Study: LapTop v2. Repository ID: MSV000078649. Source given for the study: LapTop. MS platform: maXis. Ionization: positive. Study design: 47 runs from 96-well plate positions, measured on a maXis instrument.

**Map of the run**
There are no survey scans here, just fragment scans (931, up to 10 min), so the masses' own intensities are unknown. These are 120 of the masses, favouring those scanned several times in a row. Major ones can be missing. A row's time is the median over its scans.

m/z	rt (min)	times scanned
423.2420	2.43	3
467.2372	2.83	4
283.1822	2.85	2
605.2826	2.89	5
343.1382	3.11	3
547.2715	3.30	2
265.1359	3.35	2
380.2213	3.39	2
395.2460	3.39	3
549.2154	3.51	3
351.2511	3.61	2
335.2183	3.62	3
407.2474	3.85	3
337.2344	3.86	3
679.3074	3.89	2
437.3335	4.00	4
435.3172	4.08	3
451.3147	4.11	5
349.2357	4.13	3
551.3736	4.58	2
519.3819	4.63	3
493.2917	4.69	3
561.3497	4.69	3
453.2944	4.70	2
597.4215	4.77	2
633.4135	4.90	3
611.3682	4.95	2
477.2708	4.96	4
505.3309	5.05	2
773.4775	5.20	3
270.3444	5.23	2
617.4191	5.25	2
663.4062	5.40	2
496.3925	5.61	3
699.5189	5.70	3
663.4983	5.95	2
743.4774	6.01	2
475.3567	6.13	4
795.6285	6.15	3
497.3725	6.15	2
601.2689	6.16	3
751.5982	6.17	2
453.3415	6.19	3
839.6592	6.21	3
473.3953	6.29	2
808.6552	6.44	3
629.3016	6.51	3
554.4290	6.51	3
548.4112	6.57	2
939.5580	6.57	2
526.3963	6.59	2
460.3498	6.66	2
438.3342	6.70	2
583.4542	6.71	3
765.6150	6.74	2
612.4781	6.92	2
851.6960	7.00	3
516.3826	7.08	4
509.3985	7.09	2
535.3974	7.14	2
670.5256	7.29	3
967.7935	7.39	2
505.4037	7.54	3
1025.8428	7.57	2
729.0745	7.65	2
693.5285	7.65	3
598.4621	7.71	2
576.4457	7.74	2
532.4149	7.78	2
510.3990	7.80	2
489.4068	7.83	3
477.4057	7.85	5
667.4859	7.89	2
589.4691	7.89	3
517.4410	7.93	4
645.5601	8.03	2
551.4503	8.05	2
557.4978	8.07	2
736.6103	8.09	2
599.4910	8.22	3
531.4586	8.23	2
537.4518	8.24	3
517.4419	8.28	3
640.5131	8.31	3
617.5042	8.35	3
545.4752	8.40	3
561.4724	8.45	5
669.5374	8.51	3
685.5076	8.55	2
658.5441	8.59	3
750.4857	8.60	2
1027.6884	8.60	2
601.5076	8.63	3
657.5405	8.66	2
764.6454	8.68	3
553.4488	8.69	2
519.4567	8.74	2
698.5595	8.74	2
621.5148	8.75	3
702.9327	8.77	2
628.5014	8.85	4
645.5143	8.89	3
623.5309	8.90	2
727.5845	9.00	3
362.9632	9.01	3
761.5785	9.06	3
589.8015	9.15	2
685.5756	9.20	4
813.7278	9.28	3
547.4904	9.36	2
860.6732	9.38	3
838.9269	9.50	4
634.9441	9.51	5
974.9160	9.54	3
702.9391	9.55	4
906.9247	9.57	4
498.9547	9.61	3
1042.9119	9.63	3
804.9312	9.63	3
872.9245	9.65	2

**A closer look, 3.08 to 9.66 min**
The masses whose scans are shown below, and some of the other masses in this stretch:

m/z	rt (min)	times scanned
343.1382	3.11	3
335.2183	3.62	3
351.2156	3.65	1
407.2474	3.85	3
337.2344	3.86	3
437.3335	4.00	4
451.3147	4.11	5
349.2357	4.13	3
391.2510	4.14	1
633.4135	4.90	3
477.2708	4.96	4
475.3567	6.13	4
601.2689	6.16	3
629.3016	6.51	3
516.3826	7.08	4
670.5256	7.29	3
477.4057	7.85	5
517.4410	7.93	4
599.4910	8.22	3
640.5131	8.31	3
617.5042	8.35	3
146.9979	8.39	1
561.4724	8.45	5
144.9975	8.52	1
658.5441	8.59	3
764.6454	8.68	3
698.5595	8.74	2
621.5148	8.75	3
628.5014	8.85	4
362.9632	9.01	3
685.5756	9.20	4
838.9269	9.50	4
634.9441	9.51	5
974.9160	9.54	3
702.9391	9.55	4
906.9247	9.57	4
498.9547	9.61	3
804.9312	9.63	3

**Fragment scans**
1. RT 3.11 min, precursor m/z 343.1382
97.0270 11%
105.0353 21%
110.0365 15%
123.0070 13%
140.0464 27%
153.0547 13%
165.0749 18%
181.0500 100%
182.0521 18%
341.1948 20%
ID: Ion C16H23O8+, likely [M+H]+ of C16H22O8; structure open. This scan alone may not settle the call.
Fragment ions: 110.0365 = C6H6O2+•; 140.0464 = C7H8O3+•; 153.0547 = C8H9O3+; 165.0749 = C6H13O5+; 181.0500 = C9H9O4+

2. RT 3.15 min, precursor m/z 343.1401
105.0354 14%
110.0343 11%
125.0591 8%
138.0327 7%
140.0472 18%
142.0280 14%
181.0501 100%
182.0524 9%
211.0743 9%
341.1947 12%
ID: Ion formula probably C16H23O8+. This scan alone may not settle the call.
Fragment ions: 125.0591 = C7H9O2+; 140.0472 = C7H8O3+•; 181.0501 = C9H9O4+

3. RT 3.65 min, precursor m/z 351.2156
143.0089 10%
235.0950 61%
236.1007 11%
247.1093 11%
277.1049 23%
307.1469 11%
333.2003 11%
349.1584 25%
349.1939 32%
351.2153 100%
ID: Ion formula probably C20H31O5+. This scan alone may not settle the call.

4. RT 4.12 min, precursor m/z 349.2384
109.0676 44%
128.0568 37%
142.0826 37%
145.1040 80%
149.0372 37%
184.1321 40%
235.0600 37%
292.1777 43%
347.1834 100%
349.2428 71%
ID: Ion formula probably C21H33O4+.

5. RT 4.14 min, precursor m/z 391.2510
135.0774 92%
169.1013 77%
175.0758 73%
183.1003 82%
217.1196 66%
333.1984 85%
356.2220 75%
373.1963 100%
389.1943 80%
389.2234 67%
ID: Ion formula probably C20H39O5S+. The call may need more than this one scan.

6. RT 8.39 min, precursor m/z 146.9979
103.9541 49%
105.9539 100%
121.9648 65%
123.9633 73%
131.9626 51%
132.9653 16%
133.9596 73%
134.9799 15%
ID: Reads as inorganic or metal-containing ion.

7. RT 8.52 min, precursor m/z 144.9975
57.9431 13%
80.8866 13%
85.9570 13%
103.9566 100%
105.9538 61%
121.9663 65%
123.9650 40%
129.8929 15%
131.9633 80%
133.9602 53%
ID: Reads as inorganic or metal-containing ion.

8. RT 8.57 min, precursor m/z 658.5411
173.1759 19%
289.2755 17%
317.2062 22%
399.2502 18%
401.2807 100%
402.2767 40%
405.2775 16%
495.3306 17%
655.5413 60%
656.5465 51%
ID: Ion formula probably C41H72NO5+.

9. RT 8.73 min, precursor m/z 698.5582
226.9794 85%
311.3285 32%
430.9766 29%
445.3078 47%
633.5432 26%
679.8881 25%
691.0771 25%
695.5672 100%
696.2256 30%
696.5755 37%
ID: Reads as inorganic or metal-containing ion.

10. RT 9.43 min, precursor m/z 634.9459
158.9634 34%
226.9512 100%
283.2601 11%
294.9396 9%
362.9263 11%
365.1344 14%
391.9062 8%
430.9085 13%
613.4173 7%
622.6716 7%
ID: Reads as inorganic or metal-containing ion.

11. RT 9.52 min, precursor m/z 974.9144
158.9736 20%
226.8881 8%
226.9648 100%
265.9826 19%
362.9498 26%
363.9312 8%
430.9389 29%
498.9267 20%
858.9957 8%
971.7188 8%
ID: Ion formula probably C62H120NO6+. Much of the strong signal is not assigned to this ion.

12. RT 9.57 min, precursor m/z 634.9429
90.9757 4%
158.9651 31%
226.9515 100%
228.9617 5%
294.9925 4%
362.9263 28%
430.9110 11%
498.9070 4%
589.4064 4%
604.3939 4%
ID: Reads as inorganic or metal-containing ion.

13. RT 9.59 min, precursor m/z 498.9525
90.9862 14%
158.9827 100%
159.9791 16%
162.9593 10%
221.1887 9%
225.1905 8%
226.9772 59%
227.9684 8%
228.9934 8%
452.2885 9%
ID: Reads as inorganic or metal-containing ion.

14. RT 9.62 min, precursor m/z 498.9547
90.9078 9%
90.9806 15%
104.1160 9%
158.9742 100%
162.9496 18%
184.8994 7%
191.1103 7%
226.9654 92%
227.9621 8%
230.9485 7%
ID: Reads as inorganic or metal-containing ion.

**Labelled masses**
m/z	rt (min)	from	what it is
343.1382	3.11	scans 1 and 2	probably C16H22O8 [M+H]+
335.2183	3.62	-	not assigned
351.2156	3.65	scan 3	tentatively C20H31O5+
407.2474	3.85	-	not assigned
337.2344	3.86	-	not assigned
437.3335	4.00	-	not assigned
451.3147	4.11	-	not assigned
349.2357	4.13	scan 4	tentatively C21H33O4+
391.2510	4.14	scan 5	tentatively C20H39O5S+
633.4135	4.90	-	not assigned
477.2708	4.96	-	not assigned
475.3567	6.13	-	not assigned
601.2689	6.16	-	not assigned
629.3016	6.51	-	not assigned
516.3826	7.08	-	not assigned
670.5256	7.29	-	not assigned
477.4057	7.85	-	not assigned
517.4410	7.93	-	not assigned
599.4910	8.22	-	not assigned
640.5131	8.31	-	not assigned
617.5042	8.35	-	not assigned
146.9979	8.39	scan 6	probably an inorganic or metal-containing ion
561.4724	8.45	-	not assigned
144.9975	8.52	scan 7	probably an inorganic or metal-containing ion
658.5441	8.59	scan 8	tentatively C41H72NO5+
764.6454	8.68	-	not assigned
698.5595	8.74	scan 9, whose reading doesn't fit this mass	not assigned
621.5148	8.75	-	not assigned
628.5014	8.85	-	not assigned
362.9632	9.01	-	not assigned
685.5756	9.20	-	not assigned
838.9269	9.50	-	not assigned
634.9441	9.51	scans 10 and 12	probably an inorganic or metal-containing ion
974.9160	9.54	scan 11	tentatively C62H120NO6+ (the spectrum may be mixed)
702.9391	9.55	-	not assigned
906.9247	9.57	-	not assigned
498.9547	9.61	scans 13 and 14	probably an inorganic or metal-containing ion
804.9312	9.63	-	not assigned